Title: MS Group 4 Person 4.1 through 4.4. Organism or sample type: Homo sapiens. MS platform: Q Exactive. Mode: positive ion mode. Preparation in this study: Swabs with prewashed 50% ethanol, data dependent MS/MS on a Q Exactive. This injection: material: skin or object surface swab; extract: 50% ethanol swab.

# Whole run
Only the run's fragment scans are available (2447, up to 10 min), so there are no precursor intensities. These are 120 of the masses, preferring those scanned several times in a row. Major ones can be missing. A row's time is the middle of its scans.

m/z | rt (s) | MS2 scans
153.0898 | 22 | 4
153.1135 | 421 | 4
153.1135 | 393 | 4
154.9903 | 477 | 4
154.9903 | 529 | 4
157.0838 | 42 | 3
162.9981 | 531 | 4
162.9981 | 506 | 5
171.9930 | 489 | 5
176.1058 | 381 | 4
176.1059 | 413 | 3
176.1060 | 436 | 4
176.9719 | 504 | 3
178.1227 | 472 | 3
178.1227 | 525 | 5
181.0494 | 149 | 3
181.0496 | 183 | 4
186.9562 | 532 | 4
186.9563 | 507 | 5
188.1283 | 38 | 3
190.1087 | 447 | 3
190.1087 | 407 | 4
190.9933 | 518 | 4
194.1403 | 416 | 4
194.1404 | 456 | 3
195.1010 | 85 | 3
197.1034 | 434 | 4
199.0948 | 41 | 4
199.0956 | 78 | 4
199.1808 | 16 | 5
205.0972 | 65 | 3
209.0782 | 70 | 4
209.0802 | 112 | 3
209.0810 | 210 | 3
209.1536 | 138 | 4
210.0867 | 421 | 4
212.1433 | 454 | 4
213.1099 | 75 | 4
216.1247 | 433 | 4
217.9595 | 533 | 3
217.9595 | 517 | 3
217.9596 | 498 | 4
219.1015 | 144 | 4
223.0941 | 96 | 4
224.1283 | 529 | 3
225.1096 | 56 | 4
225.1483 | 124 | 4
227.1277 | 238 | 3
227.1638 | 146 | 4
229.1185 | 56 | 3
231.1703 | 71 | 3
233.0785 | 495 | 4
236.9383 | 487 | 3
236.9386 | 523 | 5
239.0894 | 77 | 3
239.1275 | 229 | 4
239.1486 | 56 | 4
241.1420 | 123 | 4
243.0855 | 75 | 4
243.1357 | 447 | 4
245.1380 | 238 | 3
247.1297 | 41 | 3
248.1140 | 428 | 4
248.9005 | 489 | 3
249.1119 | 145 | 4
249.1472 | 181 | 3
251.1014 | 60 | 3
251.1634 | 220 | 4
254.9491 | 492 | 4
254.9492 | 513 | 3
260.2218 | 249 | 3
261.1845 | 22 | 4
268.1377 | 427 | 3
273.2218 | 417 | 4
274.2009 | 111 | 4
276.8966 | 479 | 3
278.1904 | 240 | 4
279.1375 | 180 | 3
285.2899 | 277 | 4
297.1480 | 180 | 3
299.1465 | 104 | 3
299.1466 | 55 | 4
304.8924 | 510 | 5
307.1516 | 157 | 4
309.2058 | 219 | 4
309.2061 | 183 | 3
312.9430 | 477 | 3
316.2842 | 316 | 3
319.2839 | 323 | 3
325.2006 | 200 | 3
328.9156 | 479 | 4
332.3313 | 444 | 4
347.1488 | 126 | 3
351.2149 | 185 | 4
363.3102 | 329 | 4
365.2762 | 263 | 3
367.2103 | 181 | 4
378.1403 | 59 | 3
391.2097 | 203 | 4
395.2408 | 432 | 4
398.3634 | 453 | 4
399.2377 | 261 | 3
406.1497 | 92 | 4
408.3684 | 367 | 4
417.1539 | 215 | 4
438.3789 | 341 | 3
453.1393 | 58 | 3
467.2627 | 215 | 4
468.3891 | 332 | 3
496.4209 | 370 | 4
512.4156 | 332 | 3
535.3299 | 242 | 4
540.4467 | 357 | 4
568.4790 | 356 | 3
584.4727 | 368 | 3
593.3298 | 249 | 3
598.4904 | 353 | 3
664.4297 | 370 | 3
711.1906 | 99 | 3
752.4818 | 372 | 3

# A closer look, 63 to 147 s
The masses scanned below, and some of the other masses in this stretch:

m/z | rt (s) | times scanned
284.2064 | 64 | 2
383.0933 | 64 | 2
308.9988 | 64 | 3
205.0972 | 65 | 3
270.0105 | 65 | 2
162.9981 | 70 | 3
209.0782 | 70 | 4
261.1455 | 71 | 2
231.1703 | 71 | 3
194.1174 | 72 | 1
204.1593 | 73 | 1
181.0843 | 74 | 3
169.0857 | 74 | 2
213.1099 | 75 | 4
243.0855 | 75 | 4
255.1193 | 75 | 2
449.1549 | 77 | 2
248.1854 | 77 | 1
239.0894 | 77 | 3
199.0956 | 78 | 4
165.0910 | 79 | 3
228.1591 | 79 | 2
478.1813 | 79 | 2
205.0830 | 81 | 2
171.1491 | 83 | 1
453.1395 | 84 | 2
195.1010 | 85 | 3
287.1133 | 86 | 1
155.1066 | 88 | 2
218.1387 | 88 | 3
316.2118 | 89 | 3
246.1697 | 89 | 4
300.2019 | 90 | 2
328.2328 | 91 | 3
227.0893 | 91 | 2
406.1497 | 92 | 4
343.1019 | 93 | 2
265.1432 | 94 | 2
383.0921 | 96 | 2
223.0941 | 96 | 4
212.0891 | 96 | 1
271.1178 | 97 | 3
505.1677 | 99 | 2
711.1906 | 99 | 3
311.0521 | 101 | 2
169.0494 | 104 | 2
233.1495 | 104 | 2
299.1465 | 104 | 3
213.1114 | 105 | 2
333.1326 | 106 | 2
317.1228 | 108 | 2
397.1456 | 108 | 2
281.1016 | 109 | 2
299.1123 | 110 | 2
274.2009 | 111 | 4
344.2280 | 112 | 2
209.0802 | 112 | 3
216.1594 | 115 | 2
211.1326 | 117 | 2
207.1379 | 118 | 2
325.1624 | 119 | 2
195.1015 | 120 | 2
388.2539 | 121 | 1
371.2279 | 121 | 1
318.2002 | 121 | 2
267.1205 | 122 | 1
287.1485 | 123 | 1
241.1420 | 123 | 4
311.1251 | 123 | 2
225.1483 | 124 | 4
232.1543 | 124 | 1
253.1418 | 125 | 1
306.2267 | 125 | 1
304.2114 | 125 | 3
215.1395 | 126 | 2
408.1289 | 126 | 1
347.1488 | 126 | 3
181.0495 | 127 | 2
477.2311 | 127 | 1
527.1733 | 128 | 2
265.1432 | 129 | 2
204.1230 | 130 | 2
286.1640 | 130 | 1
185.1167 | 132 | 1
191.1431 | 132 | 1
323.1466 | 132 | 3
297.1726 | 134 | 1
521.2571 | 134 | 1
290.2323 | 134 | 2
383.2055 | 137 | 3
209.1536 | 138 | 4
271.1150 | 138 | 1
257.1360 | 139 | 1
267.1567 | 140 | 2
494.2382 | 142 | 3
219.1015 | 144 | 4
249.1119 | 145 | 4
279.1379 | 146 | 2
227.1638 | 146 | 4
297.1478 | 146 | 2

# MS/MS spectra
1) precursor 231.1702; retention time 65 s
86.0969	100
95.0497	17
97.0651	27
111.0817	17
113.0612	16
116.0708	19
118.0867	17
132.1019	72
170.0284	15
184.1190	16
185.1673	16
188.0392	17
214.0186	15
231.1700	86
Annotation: C11H23N2O3+; most likely C11H22N2O3 as [M+H]+. No structure assigned.
Structure candidates for C11H22N2O3 [M+H]+, most likely first: 2-(5-aminopentanoylamino)-4-methylpentanoic acid, CC(C)CC(NC(=O)CCCCN)C(=O)O, p=21%; other, p=79%
Peaks: 86.0969 C5H12N+; 95.0497 C6H7O+; 97.0651 C6H9O+; 116.0708 C5H10NO2+; 118.0867 C5H12NO2+; 132.1019 C6H14NO2+ (C5H9NO lost); 231.1700 C11H23N2O3+ precursor

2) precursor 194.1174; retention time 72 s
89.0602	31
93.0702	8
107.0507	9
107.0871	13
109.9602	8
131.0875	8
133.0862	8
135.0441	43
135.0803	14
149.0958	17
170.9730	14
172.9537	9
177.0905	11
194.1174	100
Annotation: Ion formula C11H16NO2+; adduct and structure open.

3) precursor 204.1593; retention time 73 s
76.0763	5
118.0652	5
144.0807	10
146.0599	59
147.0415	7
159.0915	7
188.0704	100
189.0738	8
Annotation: Tentative composition C10H22NO3+. The call may need more than this one scan. Much of the strong signal is not assigned to this ion.

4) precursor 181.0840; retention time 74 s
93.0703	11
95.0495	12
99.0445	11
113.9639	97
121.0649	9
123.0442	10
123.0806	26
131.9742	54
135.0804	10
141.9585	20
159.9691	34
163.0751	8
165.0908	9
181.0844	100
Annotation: Tentative composition C8H14NaO3+. The call may need more than this one scan. Much of the strong signal is not assigned to this ion.

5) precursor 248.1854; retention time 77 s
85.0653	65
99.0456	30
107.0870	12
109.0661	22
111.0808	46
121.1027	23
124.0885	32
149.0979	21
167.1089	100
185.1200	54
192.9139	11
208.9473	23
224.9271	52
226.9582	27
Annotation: Tentative composition C12H26NO4+. This scan alone may not settle the call. Much of the strong signal is not assigned to this ion.

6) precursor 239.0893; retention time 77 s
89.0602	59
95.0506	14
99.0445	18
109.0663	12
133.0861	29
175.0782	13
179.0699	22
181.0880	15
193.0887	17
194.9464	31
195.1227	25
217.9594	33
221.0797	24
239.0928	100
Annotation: Precursor loses H2O to 221.0797. Fragments with one fitting formula: 133.0861 C6H13O3+, 99.0445 C5H7O2+, 89.0602 C4H9O2+. Possible markers: 133.0861 (polyethylene glycol unit), 89.0602 (polyethylene glycol unit).

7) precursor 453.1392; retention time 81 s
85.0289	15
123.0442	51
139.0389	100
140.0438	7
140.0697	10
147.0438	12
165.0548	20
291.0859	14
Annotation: [M+H]+ of C21H24O11; a weak lead is Catechin 7-O-glucopyranoside, OCC1OC(Oc2cc(O)c3c(c2)OC(c2ccc(O)c(O)c2)C(O)C3)C(O)C(O)C1O or something close to it. Class: Flavonoids.
Peaks: 85.0289 C4H5O2+; 123.0442 C7H7O2+; 139.0389 C7H7O3+; 147.0438 C9H7O2+; 165.0548 C9H9O3+; 291.0859 C15H15O6+

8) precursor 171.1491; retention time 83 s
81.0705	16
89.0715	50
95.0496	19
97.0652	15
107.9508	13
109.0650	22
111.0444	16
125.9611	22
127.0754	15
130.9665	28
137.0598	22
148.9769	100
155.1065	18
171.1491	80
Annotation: Tentative composition C9H19N2O+. Much of the strong signal is not assigned to this ion.

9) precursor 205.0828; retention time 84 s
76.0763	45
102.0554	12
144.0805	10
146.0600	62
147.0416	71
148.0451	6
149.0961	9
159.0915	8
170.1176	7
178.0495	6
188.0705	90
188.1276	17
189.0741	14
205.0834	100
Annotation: Tentative composition C10H14NaO3+. Much of the strong signal is not assigned to this ion.

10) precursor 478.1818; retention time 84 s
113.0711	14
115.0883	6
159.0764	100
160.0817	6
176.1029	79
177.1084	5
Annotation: Fragments with one fitting formula: 159.0764 C6H11N2O3+, 113.0711 C5H9N2O+.

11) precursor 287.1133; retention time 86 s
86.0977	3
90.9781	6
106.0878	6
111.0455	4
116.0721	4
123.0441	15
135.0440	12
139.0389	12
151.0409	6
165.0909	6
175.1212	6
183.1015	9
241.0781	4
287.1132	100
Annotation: Fragments with one fitting formula: 139.0389 C7H7O3+, 123.0441 C7H7O2+.

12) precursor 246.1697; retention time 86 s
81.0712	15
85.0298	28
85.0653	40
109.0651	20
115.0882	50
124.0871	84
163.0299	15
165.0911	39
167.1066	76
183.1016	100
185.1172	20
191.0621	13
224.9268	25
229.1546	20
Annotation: Tentative composition C12H24NO4+.

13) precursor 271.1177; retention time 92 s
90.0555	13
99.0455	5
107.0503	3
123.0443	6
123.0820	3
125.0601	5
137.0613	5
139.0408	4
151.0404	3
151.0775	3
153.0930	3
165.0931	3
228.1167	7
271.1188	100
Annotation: Tentative composition C13H19O6+. The call may need more than this one scan.

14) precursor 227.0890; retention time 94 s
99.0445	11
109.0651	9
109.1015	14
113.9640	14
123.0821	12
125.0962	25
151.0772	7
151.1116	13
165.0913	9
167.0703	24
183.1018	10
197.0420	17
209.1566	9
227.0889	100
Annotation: Fragments with one fitting formula: 125.0962 C8H13O+, 99.0445 C5H7O2+.

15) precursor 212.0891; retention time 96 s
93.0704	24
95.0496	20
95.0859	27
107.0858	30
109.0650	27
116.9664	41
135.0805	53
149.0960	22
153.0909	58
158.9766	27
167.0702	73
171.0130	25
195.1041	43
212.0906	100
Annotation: Tentative composition C8H15NNaO4+. Much of the strong signal is not assigned to this ion.

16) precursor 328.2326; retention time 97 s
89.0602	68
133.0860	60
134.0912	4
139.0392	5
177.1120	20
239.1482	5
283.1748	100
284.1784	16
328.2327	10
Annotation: Tentatively CCOCCOCCOCCOCCOCCOCCO (C14H30O7, [M+NH4]+). Class: Organooxygen compounds.
Structure candidates for C14H30O7 [M+NH4]+, most likely first: CCOCCOCCOCCOCCOCCOCCO, p=62%; other, p=38%
Peaks: 89.0602 C4H9O2+; 133.0860 C6H13O3+; 139.0392 C7H7O3+; 177.1120 C8H17O4+; 239.1482 C10H23O6+ (C4H11NO lost); 283.1748 C12H27O7+ (C2H7N lost); 328.2327 C14H34NO7+ precursor

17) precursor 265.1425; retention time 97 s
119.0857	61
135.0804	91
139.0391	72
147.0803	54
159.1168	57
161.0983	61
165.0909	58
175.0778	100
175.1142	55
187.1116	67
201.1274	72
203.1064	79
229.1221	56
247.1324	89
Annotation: Precursor loses H2O to 247.1324, 2 H2O to 229.1221, CH2O2 + H2O to 201.1274, C6H10O4 to 119.0857. Fragments with one fitting formula: 159.1168 C12H15+, 139.0391 C7H7O3+, 135.0804 C9H11O+, 119.0857 C9H11+.

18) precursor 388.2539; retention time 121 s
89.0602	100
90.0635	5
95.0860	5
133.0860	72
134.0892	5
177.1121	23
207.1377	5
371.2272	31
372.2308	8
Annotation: [M+NH4]+ of C16H34O9, probably Octaethylene glycol, OCCOCCOCCOCCOCCOCCOCCOCCO.
Structure candidates for C16H34O9 [M+NH4]+, most likely first: Octaethylene glycol, OCCOCCOCCOCCOCCOCCOCCOCCO, p=89%; other, p=11%
Peaks: 89.0602 C4H9O2+ from *CCOCCO; 95.0860 C7H11+; 133.0860 C6H13O3+ from *CCOCCOCCO; 177.1121 C8H17O4+ from *CCOCCOCCOCCO; 207.1377 C13H19O2+; 371.2272 C16H35O9+ (NH3 lost)

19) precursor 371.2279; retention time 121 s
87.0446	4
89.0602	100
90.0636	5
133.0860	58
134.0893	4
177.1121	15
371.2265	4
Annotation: Comes out with scan 18, and together they fit one molecule, C16H34O9, as [M+NH4]+ there and [M+H]+ here. Octaethylene glycol, OCCOCCOCCOCCOCCOCCOCCOCCO; C16H34O9, [M+H]+. No standard was run.
Structure candidates for C16H34O9 [M+H]+, most likely first: Octaethylene glycol, OCCOCCOCCOCCOCCOCCOCCOCCO, p=92%; other, p=8%
Peaks: 87.0446 C4H7O2+; 89.0602 C4H9O2+ from *CCOCCO; 133.0860 C6H13O3+ from *CCOCCOCCO; 177.1121 C8H17O4+ from *CCOCCOCCOCCO; 371.2265 C16H35O9+ precursor

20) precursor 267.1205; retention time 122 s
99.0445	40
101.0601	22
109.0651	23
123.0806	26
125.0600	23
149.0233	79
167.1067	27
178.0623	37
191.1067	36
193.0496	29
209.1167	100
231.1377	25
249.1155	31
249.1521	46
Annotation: Fragments with one fitting formula: 125.0600 C7H9O2+, 123.0806 C8H11O+, 109.0651 C7H9O+, 101.0601 C5H9O2+, 99.0445 C5H7O2+.

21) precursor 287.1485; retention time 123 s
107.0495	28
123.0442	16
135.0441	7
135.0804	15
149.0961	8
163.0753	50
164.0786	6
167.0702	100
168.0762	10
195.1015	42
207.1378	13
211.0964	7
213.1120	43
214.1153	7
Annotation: C14H23O6+; most likely C14H22O6 as [M+H]+. No structure assigned.
Structure candidates for C14H22O6 [M+H]+, most likely first: COc1cc(CCCO)cc(OC)c1OC(CO)CO, p=14%; other, p=86%
Peaks: 107.0495 C7H7O+; 123.0442 C7H7O2+; 135.0441 C8H7O2+; 135.0804 C9H11O+; 149.0961 C10H13O+; 167.0702 C9H11O3+; 195.1015 C11H15O3+ (C3H8O3 lost); 207.1378 C13H19O2+ (CH4O4 lost); 211.0964 C11H15O4+ (C3H8O2 lost); 213.1120 C11H17O4+ (C3H6O2 lost)

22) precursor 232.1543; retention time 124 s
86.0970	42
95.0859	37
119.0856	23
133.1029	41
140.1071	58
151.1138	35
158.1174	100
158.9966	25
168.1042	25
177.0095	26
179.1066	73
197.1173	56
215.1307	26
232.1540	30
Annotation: Ion formula C11H22NO4+; adduct and structure open.

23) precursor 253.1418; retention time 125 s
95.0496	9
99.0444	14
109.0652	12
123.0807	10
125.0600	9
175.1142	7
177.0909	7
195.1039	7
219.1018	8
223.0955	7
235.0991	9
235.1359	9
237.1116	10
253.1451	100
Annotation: Fragments with one fitting formula: 125.0600 C7H9O2+, 123.0807 C8H11O+, 99.0444 C5H7O2+.

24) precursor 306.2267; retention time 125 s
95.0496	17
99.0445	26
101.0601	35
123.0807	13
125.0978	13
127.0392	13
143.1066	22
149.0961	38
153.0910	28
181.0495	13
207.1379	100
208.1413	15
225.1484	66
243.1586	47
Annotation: C15H32NO5+; most likely C15H28O5 as [M+NH4]+. No structure assigned. This scan alone may not settle the call.
Peaks: 95.0496 C6H7O+; 99.0445 C5H7O2+; 101.0601 C5H9O2+; 123.0807 C8H11O+; 127.0392 C6H7O3+; 143.1066 C8H15O2+; 149.0961 C10H13O+; 153.0910 C9H13O2+; 207.1379 C13H19O2+; 225.1484 C13H21O3+; 243.1586 C13H23O4+

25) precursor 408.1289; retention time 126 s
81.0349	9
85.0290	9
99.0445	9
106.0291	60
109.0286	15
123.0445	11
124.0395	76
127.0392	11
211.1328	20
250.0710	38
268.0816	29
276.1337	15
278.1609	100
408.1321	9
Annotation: C19H22NO9+; most likely C19H21NO9 as [M+H]+. No structure assigned. Class: Organooxygen compounds.
Structure candidates for C19H21NO9 [M+H]+, most likely first: COc1cc(O)ccc1OC1OC(COC(=O)c2cccnc2)C(O)C(O)C1O (in silico), p=7%; COc1cc(OC2OC(COC(=O)c3cccnc3)C(O)C(O)C2O)ccc1O (in silico), p=3%; other, p=90%
Peaks: 85.0290 C4H5O2+; 99.0445 C5H7O2+; 106.0291 C6H4NO+; 109.0286 C6H5O2+; 123.0445 C7H7O2+; 124.0395 C6H6NO2+; 127.0392 C6H7O3+; 250.0710 C12H12NO5+; 268.0816 C12H14NO6+; 408.1321 C19H22NO9+ precursor

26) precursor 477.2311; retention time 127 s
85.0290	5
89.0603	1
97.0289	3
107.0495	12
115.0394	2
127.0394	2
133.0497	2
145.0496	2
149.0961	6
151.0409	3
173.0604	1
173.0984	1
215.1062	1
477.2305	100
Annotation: Fragments with one fitting formula: 149.0961 C10H13O+, 145.0496 C6H9O4+, 133.0497 C5H9O4+, 127.0394 C6H7O3+, 115.0394 C5H7O3+, 107.0495 C7H7O+, 97.0289 C5H5O2+, 89.0603 C4H9O2+, 85.0290 C4H5O2+.

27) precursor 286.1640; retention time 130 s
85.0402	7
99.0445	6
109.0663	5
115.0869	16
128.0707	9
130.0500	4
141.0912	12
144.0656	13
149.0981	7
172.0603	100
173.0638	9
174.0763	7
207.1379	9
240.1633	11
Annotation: Tentative composition C14H24NO5+. This scan alone may not settle the call.
Peaks: 99.0445 C5H7O2+; 128.0707 C6H10NO2+; 130.0500 C5H8NO3+; 141.0912 C8H13O2+; 144.0656 C6H10NO3+; 172.0603 C7H10NO4+; 174.0763 C7H12NO4+; 207.1379 C13H19O2+ (CH5NO3 lost)

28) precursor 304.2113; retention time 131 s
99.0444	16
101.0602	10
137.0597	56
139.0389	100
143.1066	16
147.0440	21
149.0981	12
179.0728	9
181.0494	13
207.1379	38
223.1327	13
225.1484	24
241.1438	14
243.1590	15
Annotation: Tentative composition C15H30NO5+. This scan alone may not settle the call.
Structure candidates for C15H30NO5 [M]+, most likely first: C[N+](C)(CCO)CCOC(=O)CCCCCCCC(=O)O (in silico), p=11%; other, p=89%
Peaks: 99.0444 C5H7O2+; 101.0602 C5H9O2+; 137.0597 C8H9O2+; 139.0389 C7H7O3+; 143.1066 C8H15O2+; 147.0440 C9H7O2+; 207.1379 C13H19O2+; 223.1327 C13H19O3+; 225.1484 C13H21O3+; 241.1438 C13H21O4+; 243.1590 C13H23O4+ (C2H7NO lost)

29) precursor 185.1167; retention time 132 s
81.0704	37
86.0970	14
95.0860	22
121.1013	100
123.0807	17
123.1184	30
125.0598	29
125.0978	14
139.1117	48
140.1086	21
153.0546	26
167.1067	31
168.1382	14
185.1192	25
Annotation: Precursor loses H2O to 167.1067, CH2O2 to 139.1117, CH2O2 + H2O to 121.1013. Fragments with one fitting formula: 139.1117 C9H15O+, 125.0598 C7H9O2+, 123.0807 C8H11O+, 121.1013 C9H13+, 95.0860 C7H11+, 81.0704 C6H9+.

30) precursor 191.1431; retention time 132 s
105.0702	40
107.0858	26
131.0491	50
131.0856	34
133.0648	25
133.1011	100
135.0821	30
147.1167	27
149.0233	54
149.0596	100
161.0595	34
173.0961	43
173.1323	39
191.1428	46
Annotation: Ion formula C13H19O+; adduct and structure open.

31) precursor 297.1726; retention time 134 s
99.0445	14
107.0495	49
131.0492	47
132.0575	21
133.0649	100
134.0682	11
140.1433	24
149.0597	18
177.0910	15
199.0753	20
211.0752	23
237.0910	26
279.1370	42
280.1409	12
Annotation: Tentative formulas, best first: C16H26ClN2O+ 0.13. Fragments with one fitting formula: 140.1433 C9H18N+, 107.0495 C7H7O+.

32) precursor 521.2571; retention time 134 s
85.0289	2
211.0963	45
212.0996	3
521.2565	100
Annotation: C22H42NaO12+; most likely C22H42O12 as [M+Na]+. No structure assigned. Another ion of the same compound would help confirm this.
Peaks: 85.0289 C4H5O2+; 211.0963 C11H15O4+; 521.2565 C22H42NaO12+ precursor

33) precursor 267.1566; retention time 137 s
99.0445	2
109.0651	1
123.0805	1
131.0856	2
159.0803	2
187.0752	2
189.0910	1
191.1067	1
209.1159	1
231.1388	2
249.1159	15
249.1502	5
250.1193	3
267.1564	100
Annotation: Tentative composition C13H24NaO4+. The call may need more than this one scan.

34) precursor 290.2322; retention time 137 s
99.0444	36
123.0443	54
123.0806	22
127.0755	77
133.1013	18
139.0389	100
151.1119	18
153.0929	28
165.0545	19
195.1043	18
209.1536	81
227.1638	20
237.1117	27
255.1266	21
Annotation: Tentative composition C15H32NO4+. Another ion of the same compound would help confirm this.
Peaks: 99.0444 C5H7O2+; 123.0443 C7H7O2+; 123.0806 C8H11O+; 127.0755 C7H11O2+; 133.1013 C10H13+; 151.1119 C10H15O+; 209.1536 C13H21O2+; 227.1638 C13H23O3+

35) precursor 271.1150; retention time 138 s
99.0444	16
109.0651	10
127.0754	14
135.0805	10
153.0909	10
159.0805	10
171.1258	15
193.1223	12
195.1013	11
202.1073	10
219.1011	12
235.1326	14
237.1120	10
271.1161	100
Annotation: Tentative composition C11H20NaO6+. The call may need more than this one scan.
Peaks: 99.0444 C5H7O2+; 109.0651 C7H9O+; 127.0754 C7H11O2+; 135.0805 C9H11O+; 153.0909 C9H13O2+; 195.1013 C11H15O3+; 271.1161 C11H20NaO6+ precursor

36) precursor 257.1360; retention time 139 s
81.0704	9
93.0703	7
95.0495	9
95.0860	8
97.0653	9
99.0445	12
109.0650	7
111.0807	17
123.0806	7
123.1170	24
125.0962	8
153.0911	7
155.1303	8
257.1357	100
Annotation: Tentative formulas, best first: C11H22NaO5+ 0.35. Fragments with one fitting formula: 95.0860 C7H11+, 93.0703 C7H9+, 81.0704 C6H9+.

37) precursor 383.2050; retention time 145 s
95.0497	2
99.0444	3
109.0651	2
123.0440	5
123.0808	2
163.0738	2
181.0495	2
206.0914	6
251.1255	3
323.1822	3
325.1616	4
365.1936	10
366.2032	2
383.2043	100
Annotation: Tentative composition C18H32NaO7+. This scan alone may not settle the call.
Peaks: 95.0497 C6H7O+; 99.0444 C5H7O2+; 109.0651 C7H9O+; 123.0440 C7H7O2+; 123.0808 C8H11O+; 163.0738 C8H12NaO2+; 181.0495 C9H9O4+; 251.1255 C12H20NaO4+; 323.1822 C16H28NaO5+ (C2H4O2 lost); 325.1616 C15H26NaO6+ (C3H6O lost); 365.1936 C18H30NaO6+ (H2O lost); 383.2043 C18H32NaO7+ precursor

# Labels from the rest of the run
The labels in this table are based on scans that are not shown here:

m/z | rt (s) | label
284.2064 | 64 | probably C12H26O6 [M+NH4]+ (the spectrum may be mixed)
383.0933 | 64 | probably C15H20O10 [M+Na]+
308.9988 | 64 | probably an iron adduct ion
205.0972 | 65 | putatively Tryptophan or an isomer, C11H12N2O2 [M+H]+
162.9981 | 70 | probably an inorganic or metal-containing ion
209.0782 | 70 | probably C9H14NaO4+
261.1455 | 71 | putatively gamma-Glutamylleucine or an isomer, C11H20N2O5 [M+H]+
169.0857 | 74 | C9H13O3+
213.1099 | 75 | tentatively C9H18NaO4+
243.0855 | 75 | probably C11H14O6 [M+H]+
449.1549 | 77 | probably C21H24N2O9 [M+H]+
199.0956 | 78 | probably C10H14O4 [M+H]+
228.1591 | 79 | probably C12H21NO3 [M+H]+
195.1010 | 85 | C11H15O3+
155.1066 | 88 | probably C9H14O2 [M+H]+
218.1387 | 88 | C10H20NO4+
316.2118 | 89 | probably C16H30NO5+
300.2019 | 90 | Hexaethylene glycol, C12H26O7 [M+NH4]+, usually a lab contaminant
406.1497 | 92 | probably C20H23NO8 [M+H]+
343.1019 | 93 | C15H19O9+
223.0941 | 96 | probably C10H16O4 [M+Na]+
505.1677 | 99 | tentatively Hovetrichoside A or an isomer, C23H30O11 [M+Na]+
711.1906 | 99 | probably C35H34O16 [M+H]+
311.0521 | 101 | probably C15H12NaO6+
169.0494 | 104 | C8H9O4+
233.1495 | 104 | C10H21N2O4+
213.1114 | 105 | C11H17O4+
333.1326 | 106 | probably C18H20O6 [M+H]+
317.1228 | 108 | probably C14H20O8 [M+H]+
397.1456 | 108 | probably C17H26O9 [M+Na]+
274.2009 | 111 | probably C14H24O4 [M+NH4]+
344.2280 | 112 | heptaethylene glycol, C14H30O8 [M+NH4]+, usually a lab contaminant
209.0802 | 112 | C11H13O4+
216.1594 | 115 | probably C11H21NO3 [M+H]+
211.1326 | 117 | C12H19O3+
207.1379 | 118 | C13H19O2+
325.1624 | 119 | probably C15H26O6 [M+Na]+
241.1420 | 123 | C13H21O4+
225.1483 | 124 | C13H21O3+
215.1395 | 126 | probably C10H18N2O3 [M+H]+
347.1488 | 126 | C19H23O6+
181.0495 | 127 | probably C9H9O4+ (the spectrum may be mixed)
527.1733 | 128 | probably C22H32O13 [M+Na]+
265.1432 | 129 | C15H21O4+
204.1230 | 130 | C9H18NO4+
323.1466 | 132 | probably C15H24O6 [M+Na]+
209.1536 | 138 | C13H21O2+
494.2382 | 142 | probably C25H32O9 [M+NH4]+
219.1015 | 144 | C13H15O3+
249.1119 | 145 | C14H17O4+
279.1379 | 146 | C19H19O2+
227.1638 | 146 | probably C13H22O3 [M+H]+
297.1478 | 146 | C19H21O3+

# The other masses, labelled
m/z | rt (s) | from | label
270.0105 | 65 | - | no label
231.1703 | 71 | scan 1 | probably C11H22N2O3 [M+H]+
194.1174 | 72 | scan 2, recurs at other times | probably C11H16NO2+ (perhaps background, or a peak's tail)
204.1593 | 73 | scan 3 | tentatively C10H22NO3+ (the spectrum may be mixed)
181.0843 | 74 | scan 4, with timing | tentatively C8H14NaO3+ (the spectrum may be mixed), though it may just be [M+H-H2O]+ of the molecule that gives 199.0956 (C10H14O4)
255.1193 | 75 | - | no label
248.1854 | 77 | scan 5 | tentatively C12H26NO4+ (the spectrum may be mixed)
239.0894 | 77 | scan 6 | no label
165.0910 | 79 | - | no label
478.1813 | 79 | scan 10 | no label
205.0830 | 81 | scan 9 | tentatively C10H14NaO3+ (the spectrum may be mixed)
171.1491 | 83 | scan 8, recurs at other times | tentatively C9H19N2O+ (the spectrum may be mixed) (perhaps background, or a peak's tail)
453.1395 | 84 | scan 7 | tentatively Catechin 7-O-glucopyranoside or an isomer, C21H24O11 [M+H]+
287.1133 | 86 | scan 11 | no label
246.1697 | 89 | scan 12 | tentatively C12H24NO4+
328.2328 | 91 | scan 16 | tentatively CCOCCOCCOCCOCCOCCOCCO, C14H30O7 [M+NH4]+, usually a lab contaminant
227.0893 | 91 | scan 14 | no label
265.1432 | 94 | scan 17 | no label
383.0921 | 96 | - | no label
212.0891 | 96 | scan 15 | tentatively C8H15NNaO4+ (the spectrum may be mixed)
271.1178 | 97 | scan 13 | tentatively C13H19O6+
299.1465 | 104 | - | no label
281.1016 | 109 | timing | probably [M+H-2H2O]+ of the molecule that gives 317.1228 (C14H20O8)
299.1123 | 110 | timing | probably [M+H-H2O]+ of the molecule that gives 317.1228 (C14H20O8)
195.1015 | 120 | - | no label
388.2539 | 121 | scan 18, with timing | probably [M+NH4]+ of the molecule that gives 371.2279 (Octaethylene glycol), usually a lab contaminant
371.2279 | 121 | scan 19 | Octaethylene glycol, C16H34O9 [M+H]+, usually a lab contaminant
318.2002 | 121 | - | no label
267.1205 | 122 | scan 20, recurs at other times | no label (perhaps background, or a peak's tail)
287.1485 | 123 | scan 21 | probably C14H22O6 [M+H]+
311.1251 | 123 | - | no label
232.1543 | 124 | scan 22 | probably C11H22NO4+
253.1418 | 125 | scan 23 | no label
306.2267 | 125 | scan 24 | probably C15H28O5 [M+NH4]+
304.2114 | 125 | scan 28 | tentatively C15H30NO5+
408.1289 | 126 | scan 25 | probably C19H21NO9 [M+H]+
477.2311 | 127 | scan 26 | no label
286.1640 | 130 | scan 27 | tentatively C14H24NO5+
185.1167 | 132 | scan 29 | no label
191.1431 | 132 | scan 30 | probably C13H19O+
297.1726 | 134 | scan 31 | no label
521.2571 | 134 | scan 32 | probably C22H42O12 [M+Na]+
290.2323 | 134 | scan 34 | tentatively C15H32NO4+
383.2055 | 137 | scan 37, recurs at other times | tentatively C18H32NaO7+ (perhaps background, or a peak's tail)
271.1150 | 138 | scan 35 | tentatively C11H20NaO6+
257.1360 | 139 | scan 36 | no label
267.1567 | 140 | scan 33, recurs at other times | tentatively C13H24NaO4+ (perhaps background, or a peak's tail)

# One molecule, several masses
- At 108 s, 3 masses probably come from one molecule, C14H20O8: 317.1228 [M+H]+, 299.1123 [M+H-H2O]+ and 281.1016 [M+H-2H2O]+.
- At 121 s, 2 masses probably come from one molecule, Octaethylene glycol (C16H34O9), usually a lab contaminant: 371.2279 [M+H]+ and 388.2539 [M+NH4]+.